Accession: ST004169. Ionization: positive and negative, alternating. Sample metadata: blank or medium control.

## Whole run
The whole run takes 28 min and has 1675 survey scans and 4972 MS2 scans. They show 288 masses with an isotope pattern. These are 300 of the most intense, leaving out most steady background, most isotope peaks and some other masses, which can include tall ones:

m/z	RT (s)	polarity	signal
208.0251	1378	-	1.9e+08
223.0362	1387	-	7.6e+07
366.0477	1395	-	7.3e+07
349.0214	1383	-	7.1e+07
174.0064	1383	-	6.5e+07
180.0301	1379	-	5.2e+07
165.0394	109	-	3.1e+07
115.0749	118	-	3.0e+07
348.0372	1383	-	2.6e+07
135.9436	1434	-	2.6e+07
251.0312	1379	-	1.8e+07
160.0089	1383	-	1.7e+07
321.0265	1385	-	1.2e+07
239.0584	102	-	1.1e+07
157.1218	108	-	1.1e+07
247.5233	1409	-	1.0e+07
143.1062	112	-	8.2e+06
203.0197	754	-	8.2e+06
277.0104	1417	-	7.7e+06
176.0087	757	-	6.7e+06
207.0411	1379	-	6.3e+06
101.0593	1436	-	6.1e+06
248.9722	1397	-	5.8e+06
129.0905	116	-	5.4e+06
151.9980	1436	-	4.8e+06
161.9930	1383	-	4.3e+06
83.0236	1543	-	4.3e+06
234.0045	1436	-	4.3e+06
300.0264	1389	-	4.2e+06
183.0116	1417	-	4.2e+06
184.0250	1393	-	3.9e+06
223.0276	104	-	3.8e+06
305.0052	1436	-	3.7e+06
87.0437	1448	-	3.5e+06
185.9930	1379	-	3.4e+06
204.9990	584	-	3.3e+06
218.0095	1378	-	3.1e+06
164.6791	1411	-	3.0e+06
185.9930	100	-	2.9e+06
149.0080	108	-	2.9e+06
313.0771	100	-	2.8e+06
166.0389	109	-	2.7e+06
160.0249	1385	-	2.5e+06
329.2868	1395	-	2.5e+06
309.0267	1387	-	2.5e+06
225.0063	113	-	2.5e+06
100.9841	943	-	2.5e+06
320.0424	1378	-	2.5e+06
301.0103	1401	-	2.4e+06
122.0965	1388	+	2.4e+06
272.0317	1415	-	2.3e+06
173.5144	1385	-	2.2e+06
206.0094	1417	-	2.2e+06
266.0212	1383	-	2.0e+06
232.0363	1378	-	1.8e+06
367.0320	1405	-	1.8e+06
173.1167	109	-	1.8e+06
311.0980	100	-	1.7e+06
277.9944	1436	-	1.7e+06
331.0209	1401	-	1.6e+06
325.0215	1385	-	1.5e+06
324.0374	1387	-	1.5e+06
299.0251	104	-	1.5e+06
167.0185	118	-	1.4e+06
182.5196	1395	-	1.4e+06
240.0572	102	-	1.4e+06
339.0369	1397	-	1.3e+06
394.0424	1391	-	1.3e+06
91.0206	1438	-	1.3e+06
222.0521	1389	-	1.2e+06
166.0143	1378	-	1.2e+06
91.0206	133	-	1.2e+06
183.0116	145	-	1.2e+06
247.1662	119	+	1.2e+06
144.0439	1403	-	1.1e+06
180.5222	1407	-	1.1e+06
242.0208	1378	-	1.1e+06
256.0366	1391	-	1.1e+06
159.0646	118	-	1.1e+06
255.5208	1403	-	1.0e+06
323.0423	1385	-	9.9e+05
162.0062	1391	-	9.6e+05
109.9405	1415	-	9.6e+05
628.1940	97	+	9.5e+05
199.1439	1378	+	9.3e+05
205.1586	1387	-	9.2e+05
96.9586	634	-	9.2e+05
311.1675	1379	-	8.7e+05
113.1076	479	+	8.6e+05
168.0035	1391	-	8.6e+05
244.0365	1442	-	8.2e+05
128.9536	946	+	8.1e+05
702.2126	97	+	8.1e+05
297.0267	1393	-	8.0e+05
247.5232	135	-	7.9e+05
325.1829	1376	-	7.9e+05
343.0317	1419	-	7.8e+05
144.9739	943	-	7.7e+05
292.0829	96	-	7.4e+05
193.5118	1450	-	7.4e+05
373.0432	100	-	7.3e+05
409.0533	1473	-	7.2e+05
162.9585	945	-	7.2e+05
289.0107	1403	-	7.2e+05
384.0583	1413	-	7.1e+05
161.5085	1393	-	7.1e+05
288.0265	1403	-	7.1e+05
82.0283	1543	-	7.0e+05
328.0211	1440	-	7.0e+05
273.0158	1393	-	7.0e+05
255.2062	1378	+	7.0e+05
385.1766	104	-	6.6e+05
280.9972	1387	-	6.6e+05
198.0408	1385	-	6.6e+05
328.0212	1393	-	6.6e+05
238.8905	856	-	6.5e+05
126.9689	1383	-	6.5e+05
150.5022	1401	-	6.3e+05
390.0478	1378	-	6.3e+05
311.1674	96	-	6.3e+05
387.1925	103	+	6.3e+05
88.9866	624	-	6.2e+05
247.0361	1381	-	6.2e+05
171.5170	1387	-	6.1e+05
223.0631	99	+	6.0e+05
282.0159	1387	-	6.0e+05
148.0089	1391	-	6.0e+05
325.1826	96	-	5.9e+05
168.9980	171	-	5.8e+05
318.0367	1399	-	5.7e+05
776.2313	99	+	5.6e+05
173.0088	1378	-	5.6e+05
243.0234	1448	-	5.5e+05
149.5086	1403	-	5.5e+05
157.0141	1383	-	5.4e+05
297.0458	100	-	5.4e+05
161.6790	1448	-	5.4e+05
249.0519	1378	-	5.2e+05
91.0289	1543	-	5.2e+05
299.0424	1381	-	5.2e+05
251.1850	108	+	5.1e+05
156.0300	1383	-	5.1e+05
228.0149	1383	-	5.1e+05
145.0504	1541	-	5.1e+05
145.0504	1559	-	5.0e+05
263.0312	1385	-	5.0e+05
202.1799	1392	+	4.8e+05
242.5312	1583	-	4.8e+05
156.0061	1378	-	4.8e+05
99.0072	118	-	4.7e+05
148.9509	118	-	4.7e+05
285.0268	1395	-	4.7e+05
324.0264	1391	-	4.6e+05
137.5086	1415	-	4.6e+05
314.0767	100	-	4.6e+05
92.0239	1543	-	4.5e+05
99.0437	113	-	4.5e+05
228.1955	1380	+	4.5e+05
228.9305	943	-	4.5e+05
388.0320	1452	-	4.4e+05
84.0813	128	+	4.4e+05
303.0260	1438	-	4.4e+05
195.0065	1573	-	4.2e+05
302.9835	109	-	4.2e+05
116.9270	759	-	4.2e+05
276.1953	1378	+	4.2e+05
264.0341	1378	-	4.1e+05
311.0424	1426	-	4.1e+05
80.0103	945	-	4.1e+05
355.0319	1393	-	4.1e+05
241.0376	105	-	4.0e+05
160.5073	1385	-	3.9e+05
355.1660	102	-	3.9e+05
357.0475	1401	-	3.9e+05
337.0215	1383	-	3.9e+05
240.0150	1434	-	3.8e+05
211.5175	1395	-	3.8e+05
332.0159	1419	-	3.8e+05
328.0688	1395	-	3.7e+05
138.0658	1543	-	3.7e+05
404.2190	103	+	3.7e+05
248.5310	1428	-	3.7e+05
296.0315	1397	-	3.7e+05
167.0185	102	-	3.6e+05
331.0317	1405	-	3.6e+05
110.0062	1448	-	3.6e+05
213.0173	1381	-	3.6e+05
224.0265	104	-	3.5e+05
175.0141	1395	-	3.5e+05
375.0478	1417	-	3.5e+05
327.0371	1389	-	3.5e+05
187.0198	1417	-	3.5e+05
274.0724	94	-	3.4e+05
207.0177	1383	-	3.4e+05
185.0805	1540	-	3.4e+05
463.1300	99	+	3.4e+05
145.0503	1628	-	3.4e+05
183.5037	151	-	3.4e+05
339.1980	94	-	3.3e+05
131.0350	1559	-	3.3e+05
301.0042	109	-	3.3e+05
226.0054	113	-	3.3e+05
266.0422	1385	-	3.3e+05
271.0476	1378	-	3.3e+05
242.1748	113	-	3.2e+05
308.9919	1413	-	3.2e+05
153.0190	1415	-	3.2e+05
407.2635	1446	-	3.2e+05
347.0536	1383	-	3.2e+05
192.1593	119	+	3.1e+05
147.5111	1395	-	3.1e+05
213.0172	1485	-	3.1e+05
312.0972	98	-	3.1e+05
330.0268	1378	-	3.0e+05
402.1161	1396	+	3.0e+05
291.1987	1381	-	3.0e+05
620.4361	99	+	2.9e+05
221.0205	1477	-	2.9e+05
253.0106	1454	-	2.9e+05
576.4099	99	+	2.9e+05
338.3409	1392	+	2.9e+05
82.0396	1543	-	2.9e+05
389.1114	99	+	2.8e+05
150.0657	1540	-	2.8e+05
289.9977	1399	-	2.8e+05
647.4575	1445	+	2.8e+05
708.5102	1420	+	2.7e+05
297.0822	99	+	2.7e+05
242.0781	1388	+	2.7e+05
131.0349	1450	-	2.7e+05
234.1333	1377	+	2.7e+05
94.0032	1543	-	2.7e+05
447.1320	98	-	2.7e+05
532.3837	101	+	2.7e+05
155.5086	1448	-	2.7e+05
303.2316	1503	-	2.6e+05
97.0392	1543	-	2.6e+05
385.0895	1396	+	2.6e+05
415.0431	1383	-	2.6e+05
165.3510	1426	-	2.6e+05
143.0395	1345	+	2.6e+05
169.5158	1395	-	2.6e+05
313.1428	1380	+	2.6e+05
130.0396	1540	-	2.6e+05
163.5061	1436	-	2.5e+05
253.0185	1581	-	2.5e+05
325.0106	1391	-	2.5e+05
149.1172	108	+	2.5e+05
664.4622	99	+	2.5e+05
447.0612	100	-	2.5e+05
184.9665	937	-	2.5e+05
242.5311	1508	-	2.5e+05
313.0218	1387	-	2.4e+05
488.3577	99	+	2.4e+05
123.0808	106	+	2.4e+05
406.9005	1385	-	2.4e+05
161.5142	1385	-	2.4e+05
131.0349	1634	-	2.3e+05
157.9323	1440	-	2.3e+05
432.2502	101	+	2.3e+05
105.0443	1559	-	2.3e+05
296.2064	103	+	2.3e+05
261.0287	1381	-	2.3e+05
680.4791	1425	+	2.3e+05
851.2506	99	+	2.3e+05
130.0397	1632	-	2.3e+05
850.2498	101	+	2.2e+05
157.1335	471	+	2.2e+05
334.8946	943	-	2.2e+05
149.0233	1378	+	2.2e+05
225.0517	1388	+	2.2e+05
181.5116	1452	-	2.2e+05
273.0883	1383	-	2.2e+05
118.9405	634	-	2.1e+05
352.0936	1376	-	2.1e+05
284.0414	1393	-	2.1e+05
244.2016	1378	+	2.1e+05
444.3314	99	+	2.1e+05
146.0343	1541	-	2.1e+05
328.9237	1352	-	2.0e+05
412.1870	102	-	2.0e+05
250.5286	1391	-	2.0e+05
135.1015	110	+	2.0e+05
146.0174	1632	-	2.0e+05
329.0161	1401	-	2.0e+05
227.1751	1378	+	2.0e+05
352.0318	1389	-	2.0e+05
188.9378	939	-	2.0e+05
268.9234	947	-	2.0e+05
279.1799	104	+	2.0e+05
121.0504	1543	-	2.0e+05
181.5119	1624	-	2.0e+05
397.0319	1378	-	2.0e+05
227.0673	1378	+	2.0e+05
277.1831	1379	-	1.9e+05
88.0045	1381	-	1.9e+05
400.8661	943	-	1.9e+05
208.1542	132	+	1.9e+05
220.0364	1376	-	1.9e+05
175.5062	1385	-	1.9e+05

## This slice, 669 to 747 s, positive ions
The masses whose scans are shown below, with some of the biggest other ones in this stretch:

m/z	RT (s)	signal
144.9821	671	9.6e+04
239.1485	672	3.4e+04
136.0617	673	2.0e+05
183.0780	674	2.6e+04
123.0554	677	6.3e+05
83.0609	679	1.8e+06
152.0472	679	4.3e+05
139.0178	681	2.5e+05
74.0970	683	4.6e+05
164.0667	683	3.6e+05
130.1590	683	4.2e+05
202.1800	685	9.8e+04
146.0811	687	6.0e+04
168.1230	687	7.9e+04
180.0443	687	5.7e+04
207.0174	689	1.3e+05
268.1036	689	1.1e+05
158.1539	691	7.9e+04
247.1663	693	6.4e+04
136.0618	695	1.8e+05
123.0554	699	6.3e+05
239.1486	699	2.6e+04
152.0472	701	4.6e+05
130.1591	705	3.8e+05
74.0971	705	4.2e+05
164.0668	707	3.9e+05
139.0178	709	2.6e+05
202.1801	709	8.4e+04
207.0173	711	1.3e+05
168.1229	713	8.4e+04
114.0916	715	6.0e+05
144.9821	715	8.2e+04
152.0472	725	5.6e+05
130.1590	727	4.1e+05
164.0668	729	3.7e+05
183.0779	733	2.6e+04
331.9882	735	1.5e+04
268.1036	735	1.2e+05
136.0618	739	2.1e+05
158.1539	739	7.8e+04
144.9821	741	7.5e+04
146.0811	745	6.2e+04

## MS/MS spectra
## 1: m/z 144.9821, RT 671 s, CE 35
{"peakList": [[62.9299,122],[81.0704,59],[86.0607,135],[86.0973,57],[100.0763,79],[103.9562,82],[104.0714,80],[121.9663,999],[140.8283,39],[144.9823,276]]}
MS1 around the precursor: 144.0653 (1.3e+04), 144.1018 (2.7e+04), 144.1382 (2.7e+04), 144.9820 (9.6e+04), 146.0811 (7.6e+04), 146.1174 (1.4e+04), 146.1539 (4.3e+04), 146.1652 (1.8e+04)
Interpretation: Reads as inorganic or metal-containing ion. Estimated probability 0.80.

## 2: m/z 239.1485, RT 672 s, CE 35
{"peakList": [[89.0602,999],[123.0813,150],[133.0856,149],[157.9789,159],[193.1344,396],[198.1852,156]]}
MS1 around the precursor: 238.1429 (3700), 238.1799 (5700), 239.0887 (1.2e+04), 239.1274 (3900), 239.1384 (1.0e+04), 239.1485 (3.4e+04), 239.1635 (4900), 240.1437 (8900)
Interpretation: Likely pentaethylene glycol, OCCOCCOCCOCCOCCO or a close isomer (C10H22O6, [M+H]+). Estimated probability 0.72. Class: Organooxygen compounds.
Candidates for C10H22O6 [M+H]+, with the chance of each:
  pentaethylene glycol, OCCOCCOCCOCCOCCO (0.27)
  none of these (0.73)
Peak assignments:
  89.0602 = C4H9O2+
  123.0813 = C8H11O+
  133.0856 = C6H13O3+

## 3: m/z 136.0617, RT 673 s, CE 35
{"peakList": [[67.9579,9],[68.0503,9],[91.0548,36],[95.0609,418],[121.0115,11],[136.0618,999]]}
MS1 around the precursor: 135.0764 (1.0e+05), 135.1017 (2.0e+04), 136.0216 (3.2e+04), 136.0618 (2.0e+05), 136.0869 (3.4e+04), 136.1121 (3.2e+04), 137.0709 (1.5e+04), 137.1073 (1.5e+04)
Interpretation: By mass alone: 95.0609 C5H7N2+, 91.0548 C7H7+.

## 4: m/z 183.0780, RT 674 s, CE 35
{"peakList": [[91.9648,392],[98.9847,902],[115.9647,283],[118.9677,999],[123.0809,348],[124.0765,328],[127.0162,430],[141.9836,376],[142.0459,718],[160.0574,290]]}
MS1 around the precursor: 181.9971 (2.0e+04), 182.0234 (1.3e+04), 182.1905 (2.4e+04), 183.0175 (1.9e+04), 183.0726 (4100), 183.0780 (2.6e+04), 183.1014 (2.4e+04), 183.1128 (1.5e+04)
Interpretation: Ion formula C6H16O4P+; adduct and structure open. Much of the strong signal is not assigned to this ion. The spectrum may be mixed.

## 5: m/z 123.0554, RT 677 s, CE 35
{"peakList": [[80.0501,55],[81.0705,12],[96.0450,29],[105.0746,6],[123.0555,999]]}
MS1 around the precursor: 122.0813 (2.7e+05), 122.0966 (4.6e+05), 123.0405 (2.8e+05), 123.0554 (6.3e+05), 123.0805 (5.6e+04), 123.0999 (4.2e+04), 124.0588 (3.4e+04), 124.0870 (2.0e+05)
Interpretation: [M+H]+ of C6H6N2O, probably Nicotinamide, NC(=O)c1cccnc1. Estimated probability 0.74. Class: Pyridines and derivatives.
Candidates for C6H6N2O [M+H]+, with the chance of each:
  Nicotinamide, NC(=O)c1cccnc1 (0.74)
  Isonicotinamide, NC(=O)c1ccncc1 (0.15)
  none of these (0.11)
Peak assignments:
  80.0501 = C5H6N+
  96.0450 = C5H6NO+
  123.0555 = C6H7N2O+ (precursor)

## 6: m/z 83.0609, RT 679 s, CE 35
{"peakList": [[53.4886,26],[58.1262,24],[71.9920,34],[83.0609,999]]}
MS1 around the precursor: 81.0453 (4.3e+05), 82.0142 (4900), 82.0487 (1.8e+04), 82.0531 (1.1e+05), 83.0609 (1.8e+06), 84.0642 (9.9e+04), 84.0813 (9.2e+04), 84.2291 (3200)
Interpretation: Best ion formula, uncertain: C4H7N2+. This ion alone may not settle the call.

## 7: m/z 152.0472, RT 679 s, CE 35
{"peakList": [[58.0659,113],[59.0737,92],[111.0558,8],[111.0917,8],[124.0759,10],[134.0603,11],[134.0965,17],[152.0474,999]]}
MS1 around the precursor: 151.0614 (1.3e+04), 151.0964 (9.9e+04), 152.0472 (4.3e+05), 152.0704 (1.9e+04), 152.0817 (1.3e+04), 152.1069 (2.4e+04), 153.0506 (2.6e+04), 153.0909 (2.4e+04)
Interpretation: [M+K]+ of C6H11NO; best candidate, uncertain: Caprolactam, OC1=NCCCCC1. This ion alone may not settle the call. Estimated probability 0.54.
Peak assignments:
  58.0659 = C3H8N+
  152.0474 = C6H11KNO+ (precursor)

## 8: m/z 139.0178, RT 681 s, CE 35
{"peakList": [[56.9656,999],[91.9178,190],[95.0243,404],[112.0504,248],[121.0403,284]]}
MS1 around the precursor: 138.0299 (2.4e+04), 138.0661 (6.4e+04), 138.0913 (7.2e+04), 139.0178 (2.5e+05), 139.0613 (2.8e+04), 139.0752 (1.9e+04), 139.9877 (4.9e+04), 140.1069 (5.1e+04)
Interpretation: No annotation.

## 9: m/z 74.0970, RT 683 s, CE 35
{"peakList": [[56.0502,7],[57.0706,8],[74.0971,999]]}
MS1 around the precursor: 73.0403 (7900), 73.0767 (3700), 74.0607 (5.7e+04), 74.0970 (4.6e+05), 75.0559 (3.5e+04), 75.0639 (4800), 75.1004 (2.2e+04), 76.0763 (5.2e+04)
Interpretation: Best ion formula, uncertain: C4H12N+. Estimated probability 0.86. Class: Organonitrogen compounds.
Peak assignments:
  57.0706 = C4H9+
  74.0971 = C4H12N+ (precursor)

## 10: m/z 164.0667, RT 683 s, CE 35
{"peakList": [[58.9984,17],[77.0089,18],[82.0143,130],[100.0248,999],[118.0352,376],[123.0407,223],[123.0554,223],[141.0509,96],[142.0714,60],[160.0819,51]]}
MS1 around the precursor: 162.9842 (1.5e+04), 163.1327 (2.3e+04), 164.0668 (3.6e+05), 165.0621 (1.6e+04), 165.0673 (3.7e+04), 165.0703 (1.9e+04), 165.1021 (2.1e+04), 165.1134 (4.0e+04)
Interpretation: Reads as magnesium adduct ion (MgC6H10N3O+). Estimated probability 0.56.

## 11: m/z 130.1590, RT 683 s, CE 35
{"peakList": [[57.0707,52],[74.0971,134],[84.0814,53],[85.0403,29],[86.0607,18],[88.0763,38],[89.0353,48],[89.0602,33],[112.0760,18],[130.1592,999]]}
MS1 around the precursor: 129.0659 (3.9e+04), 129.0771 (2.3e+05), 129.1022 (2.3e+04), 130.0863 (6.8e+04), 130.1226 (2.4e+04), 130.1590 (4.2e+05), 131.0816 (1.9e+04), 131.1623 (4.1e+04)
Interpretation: Ion formula C8H20N+; adduct and structure open.

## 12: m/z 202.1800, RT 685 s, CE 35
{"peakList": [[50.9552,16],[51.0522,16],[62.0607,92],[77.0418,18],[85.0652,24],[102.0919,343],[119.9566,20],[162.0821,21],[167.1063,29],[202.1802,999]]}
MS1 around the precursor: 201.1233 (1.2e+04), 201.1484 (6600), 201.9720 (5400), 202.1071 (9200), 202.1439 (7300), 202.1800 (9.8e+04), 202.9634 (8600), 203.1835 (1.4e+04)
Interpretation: [M+H]+ of C11H23NO2; a weak lead is 4-Hydroxy-1-(2-hydroxyethyl)-2,2,6,6-tetramethylpiperidine, CC1(C)CC(O)CC(C)(C)N1CCO or something close to it. Estimated probability 0.51. Class: Piperidines.
Candidates for C11H23NO2 [M+H]+, with the chance of each:
  4-Hydroxy-1-(2-hydroxyethyl)-2,2,6,6-tetramethylpiperidine, CC1(C)CC(O)CC(C)(C)N1CCO (0.38)
  1-(2-hydroxyethyl)-2,2,5,6-tetramethylpiperidin-4-ol, CC1C(O)CC(C)(C)N(CCO)C1C (0.04)
  1-(2-hydroxyethyl)-2,2,5,5-tetramethylpiperidin-4-ol, CC1(C)CN(CCO)C(C)(C)CC1O (0.04)
  none of these (0.54)
Peak assignments:
  62.0607 = C2H8NO+
  85.0652 = C5H9O+
  102.0919 = C5H12NO+
  202.1802 = C11H24NO2+ (precursor)

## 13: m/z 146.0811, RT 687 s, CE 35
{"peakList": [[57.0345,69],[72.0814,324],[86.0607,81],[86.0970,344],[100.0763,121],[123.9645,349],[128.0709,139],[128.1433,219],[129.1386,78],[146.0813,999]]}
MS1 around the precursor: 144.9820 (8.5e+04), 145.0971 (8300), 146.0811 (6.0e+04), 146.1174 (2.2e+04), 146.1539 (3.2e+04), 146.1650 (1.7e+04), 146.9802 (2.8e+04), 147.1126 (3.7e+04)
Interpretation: Likely formula C6H11NO3 ([M+H]+, ion C6H12NO3+). Estimated probability 0.82. The spectrum may be mixed.
Candidates for C6H11NO3 [M+H]+, with the chance of each:
  N-Propionylalanine, CCC(=O)NC(C)C(=O)O (0.10)
  none of these (0.90)
Peak assignments:
  57.0345 = C3H5O+
  72.0814 = C4H10N+
  86.0607 = C4H8NO+
  100.0763 = C5H10NO+
  128.0709 = C6H10NO2+
  146.0813 = C6H12NO3+ (precursor)

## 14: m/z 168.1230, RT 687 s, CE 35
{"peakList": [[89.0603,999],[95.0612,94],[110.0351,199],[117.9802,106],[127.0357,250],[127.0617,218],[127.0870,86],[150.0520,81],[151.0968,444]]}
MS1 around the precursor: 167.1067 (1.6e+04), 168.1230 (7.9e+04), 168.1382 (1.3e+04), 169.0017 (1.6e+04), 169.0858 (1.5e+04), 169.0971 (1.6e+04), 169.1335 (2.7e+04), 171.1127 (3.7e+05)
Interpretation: Best ion formula, uncertain: C6H18NO4+. This scan alone may not settle the call. Estimated probability 0.88.
Candidates for C6H14O4 [M+NH4]+, with the chance of each:
  Triethylene glycol, OCCOCCOCCO (0.31)
  none of these (0.69)
Peak assignments:
  89.0603 = C4H9O2+
  151.0968 = C6H15O4+

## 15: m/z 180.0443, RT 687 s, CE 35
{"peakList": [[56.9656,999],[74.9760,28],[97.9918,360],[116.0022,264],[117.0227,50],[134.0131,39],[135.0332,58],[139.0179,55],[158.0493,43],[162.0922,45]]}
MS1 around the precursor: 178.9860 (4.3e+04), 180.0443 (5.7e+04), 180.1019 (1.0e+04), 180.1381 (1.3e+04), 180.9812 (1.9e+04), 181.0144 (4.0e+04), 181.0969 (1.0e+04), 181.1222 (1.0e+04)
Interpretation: Reads as calcium adduct ion (CaC6H10N3O+). Estimated probability 0.90.

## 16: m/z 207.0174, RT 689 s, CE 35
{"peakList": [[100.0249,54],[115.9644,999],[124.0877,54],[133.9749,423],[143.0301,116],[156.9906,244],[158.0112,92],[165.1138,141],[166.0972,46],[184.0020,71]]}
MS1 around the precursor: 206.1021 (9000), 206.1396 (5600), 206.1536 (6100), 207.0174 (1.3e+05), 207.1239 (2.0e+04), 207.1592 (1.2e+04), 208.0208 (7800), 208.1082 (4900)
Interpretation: Reads as inorganic or metal-containing ion. This scan alone may not settle the call. Estimated probability 0.78.

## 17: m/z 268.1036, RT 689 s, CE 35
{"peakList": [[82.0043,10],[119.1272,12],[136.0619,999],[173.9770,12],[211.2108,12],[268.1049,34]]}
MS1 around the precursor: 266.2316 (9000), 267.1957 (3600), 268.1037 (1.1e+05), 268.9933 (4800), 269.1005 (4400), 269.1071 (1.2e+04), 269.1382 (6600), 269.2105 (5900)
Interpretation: Best ion formula, uncertain: C10H14N5O4+. Estimated probability 0.60.
Candidates for C10H13N5O4 [M+H]+, with the chance of each:
  Adenosine, Nc1ncnc2c1ncn2C1OC(CO)C(O)C1O (0.34)
  none of these (0.66)

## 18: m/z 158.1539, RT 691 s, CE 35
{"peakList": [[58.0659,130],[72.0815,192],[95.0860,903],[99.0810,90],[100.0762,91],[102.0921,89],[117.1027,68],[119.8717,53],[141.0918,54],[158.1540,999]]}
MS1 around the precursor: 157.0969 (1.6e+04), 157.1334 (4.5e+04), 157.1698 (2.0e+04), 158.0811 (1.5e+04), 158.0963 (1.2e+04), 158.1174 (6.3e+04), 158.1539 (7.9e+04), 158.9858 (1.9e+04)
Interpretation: Likely formula C9H19NO ([M+H]+, ion C9H20NO+). Estimated probability 0.73. The spectrum may be mixed.
Peak assignments:
  58.0659 = C3H8N+
  72.0815 = C4H10N+
  95.0860 = C7H11+
  99.0810 = C6H11O+
  100.0762 = C5H10NO+
  102.0921 = C5H12NO+
  158.1540 = C9H20NO+ (precursor)

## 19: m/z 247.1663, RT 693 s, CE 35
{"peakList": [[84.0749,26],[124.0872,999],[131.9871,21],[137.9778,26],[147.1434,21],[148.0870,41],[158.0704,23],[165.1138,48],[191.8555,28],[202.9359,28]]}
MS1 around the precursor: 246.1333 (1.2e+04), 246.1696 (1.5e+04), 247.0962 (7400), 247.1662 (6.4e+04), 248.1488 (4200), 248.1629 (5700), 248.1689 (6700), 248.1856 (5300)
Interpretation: Best ion formula, uncertain: C12H19N6+. Estimated probability 0.74.
Peak assignments:
  124.0872 = C6H10N3+
  148.0870 = C8H10N3+
  165.1138 = C8H13N4+

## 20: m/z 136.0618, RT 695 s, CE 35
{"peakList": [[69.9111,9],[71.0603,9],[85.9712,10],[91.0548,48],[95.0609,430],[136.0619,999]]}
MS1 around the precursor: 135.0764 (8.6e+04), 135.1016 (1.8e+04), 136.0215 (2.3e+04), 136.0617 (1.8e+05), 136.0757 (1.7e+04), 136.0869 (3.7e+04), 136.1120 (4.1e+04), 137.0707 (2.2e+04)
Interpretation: By mass alone: 95.0609 C5H7N2+, 91.0548 C7H7+.

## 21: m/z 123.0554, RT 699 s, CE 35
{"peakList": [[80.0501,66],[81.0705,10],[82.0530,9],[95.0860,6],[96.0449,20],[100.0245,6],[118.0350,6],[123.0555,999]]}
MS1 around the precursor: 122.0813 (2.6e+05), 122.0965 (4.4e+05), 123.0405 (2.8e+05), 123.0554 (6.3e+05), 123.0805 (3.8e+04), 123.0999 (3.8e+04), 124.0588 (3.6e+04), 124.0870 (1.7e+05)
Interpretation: [M+H]+ of C6H6N2O; a weak lead is Nicotinamide, NC(=O)c1cccnc1 or something close to it. Estimated probability 0.63. Class: Pyridines and derivatives.
Candidates for C6H6N2O [M+H]+, with the chance of each:
  Nicotinamide, NC(=O)c1cccnc1 (0.33)
  Isonicotinamide, NC(=O)c1ccncc1 (0.18)
  none of these (0.49)
Peak assignments:
  80.0501 = C5H6N+
  96.0449 = C5H6NO+
  123.0555 = C6H7N2O+ (precursor)

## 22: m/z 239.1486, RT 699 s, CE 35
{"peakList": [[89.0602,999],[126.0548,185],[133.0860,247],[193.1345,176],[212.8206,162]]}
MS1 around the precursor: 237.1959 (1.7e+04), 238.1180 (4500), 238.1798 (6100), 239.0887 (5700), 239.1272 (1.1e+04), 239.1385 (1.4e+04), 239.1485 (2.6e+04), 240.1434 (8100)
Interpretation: [M+H]+ of C10H22O6; best candidate, uncertain: pentaethylene glycol, OCCOCCOCCOCCOCCO. Estimated probability 0.59. The spectrum may be mixed.
Candidates for C10H22O6 [M+H]+, with the chance of each:
  pentaethylene glycol, OCCOCCOCCOCCOCCO (0.59)
  none of these (0.41)
Peak assignments:
  89.0602 = C4H9O2+
  133.0860 = C6H13O3+

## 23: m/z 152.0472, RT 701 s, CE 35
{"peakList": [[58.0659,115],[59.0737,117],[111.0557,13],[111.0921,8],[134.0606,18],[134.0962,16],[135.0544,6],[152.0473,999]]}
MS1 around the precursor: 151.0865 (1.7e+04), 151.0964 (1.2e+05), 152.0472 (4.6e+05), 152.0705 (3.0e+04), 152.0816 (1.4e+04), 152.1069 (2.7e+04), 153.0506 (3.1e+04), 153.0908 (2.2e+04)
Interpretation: Best ion formula, uncertain: C6H11KNO+. This ion alone may not settle the call. Estimated probability 0.84.
Peak assignments:
  58.0659 = C3H8N+
  152.0473 = C6H11KNO+ (precursor)

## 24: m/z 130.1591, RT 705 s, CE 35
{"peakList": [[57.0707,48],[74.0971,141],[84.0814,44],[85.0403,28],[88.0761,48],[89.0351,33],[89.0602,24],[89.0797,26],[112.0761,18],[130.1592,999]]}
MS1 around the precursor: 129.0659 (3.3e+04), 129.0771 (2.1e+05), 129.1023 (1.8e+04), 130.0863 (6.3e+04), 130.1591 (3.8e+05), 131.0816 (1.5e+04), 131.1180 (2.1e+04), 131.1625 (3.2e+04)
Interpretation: Ion formula C8H20N+; adduct and structure open.

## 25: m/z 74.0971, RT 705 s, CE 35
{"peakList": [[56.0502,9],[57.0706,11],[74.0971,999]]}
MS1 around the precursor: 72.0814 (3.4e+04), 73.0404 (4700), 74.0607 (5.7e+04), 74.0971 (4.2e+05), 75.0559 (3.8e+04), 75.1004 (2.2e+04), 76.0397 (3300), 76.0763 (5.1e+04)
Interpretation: Best ion formula, uncertain: C4H12N+. Estimated probability 0.86. Class: Organonitrogen compounds.
Peak assignments:
  57.0706 = C4H9+
  74.0971 = C4H12N+ (precursor)

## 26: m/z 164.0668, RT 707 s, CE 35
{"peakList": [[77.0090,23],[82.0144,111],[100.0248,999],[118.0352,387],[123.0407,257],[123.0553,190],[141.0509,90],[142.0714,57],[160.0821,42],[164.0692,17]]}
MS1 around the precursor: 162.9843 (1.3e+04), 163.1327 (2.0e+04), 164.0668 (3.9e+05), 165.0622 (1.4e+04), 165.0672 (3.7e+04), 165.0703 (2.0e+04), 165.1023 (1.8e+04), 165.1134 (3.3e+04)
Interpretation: Reads as magnesium adduct ion (MgC6H10N3O+). Estimated probability 0.56.

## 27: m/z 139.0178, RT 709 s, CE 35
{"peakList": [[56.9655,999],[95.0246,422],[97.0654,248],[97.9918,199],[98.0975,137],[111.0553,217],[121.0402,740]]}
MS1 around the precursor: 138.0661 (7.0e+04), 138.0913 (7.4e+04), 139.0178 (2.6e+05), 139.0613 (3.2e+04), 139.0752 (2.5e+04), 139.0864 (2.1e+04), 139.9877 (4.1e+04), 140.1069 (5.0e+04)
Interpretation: Reads as calcium adduct ion (CaC4H7N2O+). Estimated probability 0.92.

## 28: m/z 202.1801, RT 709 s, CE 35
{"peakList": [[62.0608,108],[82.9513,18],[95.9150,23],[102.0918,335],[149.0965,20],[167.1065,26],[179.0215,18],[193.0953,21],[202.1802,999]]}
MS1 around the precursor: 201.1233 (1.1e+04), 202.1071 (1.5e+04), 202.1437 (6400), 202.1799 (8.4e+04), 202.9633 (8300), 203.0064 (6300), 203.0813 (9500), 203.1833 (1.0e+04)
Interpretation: Likely 4-Hydroxy-1-(2-hydroxyethyl)-2,2,6,6-tetramethylpiperidine, CC1(C)CC(O)CC(C)(C)N1CCO or a close isomer (C11H23NO2, [M+H]+). Estimated probability 0.81.
Candidates for C11H23NO2 [M+H]+, with the chance of each:
  4-Hydroxy-1-(2-hydroxyethyl)-2,2,6,6-tetramethylpiperidine, CC1(C)CC(O)CC(C)(C)N1CCO (0.28)
  none of these (0.72)
Peak assignments:
  62.0608 = C2H8NO+
  102.0918 = C5H12NO+
  202.1802 = C11H24NO2+ (precursor)

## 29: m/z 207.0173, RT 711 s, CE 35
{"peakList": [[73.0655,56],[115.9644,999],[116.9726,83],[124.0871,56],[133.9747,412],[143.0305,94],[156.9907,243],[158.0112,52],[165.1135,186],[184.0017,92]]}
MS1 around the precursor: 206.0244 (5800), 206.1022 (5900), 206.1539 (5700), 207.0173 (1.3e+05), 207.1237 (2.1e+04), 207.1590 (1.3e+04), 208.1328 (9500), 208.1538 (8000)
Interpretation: Reads as inorganic or metal-containing ion. This scan alone may not settle the call. Estimated probability 0.78.

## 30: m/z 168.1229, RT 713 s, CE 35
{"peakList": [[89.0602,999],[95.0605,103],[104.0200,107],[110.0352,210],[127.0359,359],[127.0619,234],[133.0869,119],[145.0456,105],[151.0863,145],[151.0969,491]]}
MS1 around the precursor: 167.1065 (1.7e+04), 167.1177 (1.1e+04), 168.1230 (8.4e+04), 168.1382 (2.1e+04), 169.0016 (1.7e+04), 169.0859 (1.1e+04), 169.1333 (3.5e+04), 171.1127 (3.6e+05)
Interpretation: Best ion formula, uncertain: C6H18NO4+. Estimated probability 0.85.
Candidates for C6H14O4 [M+NH4]+, with the chance of each:
  Triethylene glycol, OCCOCCOCCO (0.49)
  none of these (0.51)
Peak assignments:
  89.0602 = C4H9O2+
  133.0869 = C6H13O3+
  151.0969 = C6H15O4+

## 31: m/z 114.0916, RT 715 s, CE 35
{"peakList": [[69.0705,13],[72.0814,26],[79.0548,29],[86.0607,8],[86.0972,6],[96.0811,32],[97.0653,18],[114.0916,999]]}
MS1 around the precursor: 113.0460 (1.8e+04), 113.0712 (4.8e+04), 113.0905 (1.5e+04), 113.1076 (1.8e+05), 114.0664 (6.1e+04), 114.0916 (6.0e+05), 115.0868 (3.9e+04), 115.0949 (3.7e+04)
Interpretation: [M+H]+ of C6H11NO, probably Caprolactam, OC1=NCCCCC1. Estimated probability 0.70.
Candidates for C6H11NO [M+H]+, with the chance of each:
  Caprolactam, OC1=NCCCCC1 (0.70)
  none of these (0.30)
Peak assignments:
  69.0705 = C5H9+
  72.0814 = C4H10N+
  79.0548 = C6H7+
  86.0607 = C4H8NO+
  86.0972 = C5H12N+
  96.0811 = C6H10N+
  97.0653 = C6H9O+
  114.0916 = C6H12NO+ (precursor)

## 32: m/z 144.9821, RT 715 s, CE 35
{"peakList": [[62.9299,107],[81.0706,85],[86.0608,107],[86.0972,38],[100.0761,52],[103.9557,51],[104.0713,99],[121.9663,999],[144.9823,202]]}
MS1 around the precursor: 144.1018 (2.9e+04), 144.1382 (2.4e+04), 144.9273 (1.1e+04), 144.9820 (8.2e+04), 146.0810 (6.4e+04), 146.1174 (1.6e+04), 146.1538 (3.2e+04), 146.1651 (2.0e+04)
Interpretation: Unknown.

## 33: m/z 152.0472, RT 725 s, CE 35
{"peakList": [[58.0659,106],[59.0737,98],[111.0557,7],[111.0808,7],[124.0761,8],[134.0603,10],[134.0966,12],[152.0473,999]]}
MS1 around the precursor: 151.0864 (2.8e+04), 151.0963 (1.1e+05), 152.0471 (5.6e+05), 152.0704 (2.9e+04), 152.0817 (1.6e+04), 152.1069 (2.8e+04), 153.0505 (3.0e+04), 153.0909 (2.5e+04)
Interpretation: Best ion formula, uncertain: C6H11KNO+. This ion alone may not settle the call. Estimated probability 0.85.
Peak assignments:
  58.0659 = C3H8N+
  152.0473 = C6H11KNO+ (precursor)

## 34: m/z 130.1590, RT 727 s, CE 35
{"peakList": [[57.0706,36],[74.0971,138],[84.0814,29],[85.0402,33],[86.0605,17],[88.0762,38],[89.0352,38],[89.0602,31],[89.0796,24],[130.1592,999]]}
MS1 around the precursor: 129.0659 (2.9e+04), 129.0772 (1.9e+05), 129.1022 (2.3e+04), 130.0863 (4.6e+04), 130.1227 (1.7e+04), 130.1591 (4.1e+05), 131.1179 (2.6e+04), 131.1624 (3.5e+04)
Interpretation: Ion formula C8H20N+; adduct and structure open.

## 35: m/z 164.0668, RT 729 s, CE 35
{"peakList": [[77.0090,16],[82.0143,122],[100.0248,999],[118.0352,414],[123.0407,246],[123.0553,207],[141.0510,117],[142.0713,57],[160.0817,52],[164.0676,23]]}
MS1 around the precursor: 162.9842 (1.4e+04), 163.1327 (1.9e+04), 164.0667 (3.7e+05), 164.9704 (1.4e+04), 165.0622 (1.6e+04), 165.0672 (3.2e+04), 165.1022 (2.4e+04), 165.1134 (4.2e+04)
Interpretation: Reads as magnesium adduct ion (MgC6H10N3O+). Estimated probability 0.56.

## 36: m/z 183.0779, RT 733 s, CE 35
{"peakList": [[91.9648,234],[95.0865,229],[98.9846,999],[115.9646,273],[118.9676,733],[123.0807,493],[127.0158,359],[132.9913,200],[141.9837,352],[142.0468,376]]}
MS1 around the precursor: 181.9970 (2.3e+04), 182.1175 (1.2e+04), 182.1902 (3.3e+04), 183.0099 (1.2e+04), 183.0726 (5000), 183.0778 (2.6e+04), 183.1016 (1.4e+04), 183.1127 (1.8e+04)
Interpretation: [M+H]+ of C6H15O4P; a weak lead is Triethyl phosphate, CCOP(=O)(OCC)OCC or something close to it. Much of the strong signal is not assigned to this ion. The spectrum may be mixed.

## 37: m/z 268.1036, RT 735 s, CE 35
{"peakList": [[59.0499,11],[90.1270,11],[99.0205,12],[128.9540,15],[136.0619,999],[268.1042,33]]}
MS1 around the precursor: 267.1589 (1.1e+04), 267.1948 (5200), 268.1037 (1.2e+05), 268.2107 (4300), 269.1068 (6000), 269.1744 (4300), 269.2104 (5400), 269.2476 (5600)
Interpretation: Best ion formula, uncertain: C10H14N5O4+. This scan alone may not settle the call. Estimated probability 0.71.

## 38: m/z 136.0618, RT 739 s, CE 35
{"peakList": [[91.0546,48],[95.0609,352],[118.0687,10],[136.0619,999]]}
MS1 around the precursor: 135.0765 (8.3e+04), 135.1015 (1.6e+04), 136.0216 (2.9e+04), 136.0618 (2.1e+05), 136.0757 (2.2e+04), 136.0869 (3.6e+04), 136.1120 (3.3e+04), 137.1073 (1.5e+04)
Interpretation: Best ion formula, uncertain: C5H6N5+. The call may need more than this one scan.

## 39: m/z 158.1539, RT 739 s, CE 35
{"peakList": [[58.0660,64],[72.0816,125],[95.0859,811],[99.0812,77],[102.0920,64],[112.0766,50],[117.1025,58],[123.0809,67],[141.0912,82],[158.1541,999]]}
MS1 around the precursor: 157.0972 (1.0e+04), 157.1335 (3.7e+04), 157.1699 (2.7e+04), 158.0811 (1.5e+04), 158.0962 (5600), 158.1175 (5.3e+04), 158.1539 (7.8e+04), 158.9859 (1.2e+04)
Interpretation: Likely formula C9H19NO ([M+H]+, ion C9H20NO+). Estimated probability 0.72.
Peak assignments:
  58.0660 = C3H8N+
  72.0816 = C4H10N+
  95.0859 = C7H11+
  99.0812 = C6H11O+
  102.0920 = C5H12NO+
  158.1541 = C9H20NO+ (precursor)

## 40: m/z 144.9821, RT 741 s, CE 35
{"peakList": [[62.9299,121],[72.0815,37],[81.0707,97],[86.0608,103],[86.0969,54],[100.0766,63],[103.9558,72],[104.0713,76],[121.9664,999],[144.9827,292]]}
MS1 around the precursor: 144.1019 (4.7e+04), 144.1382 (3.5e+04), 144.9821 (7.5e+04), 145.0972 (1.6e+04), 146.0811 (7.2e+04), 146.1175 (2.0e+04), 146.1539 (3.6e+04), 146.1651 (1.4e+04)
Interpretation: Best ion formula, uncertain: C2H7ClO3P+. Much of the strong signal is not assigned to this ion.

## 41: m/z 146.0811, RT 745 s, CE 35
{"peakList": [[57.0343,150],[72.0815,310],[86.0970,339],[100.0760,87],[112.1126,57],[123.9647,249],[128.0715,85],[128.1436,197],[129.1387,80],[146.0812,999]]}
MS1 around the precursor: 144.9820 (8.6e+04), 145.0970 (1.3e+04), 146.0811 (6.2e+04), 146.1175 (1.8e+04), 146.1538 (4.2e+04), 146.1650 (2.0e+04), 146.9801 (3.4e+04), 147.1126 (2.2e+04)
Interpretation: Likely formula C6H11NO3 ([M+H]+, ion C6H12NO3+). Estimated probability 0.83. The spectrum may be mixed.
Candidates for C6H11NO3 [M+H]+, with the chance of each:
  N-Propionylalanine, CCC(=O)NC(C)C(=O)O (0.10)
  none of these (0.90)
Peak assignments:
  57.0343 = C3H5O+
  72.0815 = C4H10N+
  100.0760 = C5H10NO+
  128.0715 = C6H10NO2+
  146.0812 = C6H12NO3+ (precursor)

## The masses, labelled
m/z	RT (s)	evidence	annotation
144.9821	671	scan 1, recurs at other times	probably an inorganic or metal-containing ion (perhaps background, or a peak's tail)
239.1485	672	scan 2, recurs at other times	likely pentaethylene glycol or an isomer, C10H22O6 [M+H]+, usually a lab contaminant (perhaps background, or a peak's tail)
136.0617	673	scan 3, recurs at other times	unlabelled (perhaps background, or a peak's tail)
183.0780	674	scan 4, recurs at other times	probably C6H16O4P+ (the spectrum may be mixed) (perhaps background, or a peak's tail)
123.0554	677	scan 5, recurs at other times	likely Nicotinamide, C6H6N2O [M+H]+ (perhaps background, or a peak's tail)
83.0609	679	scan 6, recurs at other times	tentatively C4H7N2+ (perhaps background, or a peak's tail)
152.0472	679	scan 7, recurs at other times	tentatively Caprolactam, C6H11NO [M+K]+, usually a lab contaminant (perhaps background, or a peak's tail)
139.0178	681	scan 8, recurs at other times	unlabelled (perhaps background, or a peak's tail)
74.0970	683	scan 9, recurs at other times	tentatively C4H12N+ (perhaps background, or a peak's tail)
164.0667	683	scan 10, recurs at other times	probably a magnesium adduct ion (perhaps background, or a peak's tail)
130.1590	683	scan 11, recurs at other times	probably C8H20N+ (perhaps background, or a peak's tail)
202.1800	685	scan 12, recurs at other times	tentatively 4-Hydroxy-1-(2-hydroxyethyl)-2,2,6,6-tetramethylpiperidine or an isomer, C11H23NO2 [M+H]+, usually a lab contaminant (perhaps background, or a peak's tail)
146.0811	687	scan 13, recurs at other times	probably C6H11NO3 [M+H]+ (the spectrum may be mixed) (perhaps background, or a peak's tail)
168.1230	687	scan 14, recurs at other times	tentatively C6H18NO4+ (perhaps background, or a peak's tail)
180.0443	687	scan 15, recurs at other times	probably a calcium adduct ion (perhaps background, or a peak's tail)
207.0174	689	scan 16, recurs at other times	probably an inorganic or metal-containing ion (perhaps background, or a peak's tail)
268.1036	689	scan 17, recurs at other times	tentatively C10H14N5O4+ (perhaps background, or a peak's tail)
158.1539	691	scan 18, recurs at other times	probably C9H19NO [M+H]+ (the spectrum may be mixed) (perhaps background, or a peak's tail)
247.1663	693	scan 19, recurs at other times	tentatively C12H19N6+ (perhaps background, or a peak's tail)
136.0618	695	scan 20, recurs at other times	unlabelled (perhaps background, or a peak's tail)
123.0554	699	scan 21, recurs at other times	tentatively Nicotinamide or an isomer, C6H6N2O [M+H]+ (perhaps background, or a peak's tail)
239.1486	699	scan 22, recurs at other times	tentatively pentaethylene glycol, C10H22O6 [M+H]+ (the spectrum may be mixed), usually a lab contaminant (perhaps background, or a peak's tail)
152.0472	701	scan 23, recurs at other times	tentatively C6H11KNO+ (perhaps background, or a peak's tail)
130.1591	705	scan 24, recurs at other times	probably C8H20N+ (perhaps background, or a peak's tail)
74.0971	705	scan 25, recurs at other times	tentatively C4H12N+ (perhaps background, or a peak's tail)
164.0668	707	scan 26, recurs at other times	probably a magnesium adduct ion (perhaps background, or a peak's tail)
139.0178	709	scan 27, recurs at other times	probably a calcium adduct ion (perhaps background, or a peak's tail)
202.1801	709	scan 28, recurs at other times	likely 4-Hydroxy-1-(2-hydroxyethyl)-2,2,6,6-tetramethylpiperidine or an isomer, C11H23NO2 [M+H]+, usually a lab contaminant (perhaps background, or a peak's tail)
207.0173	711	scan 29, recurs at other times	probably an inorganic or metal-containing ion (perhaps background, or a peak's tail)
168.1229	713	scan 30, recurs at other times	tentatively C6H18NO4+ (perhaps background, or a peak's tail)
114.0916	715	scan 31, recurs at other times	likely Caprolactam, C6H11NO [M+H]+, usually a lab contaminant (perhaps background, or a peak's tail)
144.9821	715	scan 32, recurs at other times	unlabelled (perhaps background, or a peak's tail)
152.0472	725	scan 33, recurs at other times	tentatively C6H11KNO+ (perhaps background, or a peak's tail)
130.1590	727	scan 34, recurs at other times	probably C8H20N+ (perhaps background, or a peak's tail)
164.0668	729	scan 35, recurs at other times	probably a magnesium adduct ion (perhaps background, or a peak's tail)
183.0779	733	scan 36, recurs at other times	tentatively Triethyl phosphate or an isomer, C6H15O4P [M+H]+ (the spectrum may be mixed), usually a lab contaminant (perhaps background, or a peak's tail)
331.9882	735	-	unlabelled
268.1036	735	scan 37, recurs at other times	tentatively C10H14N5O4+ (perhaps background, or a peak's tail)
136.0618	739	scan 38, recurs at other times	tentatively C5H6N5+ (perhaps background, or a peak's tail)
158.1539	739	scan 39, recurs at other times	probably C9H19NO [M+H]+ (perhaps background, or a peak's tail)
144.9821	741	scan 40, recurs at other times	tentatively C2H7ClO3P+ (the spectrum may be mixed) (perhaps background, or a peak's tail)
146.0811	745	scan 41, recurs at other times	probably C6H11NO3 [M+H]+ (the spectrum may be mixed) (perhaps background, or a peak's tail)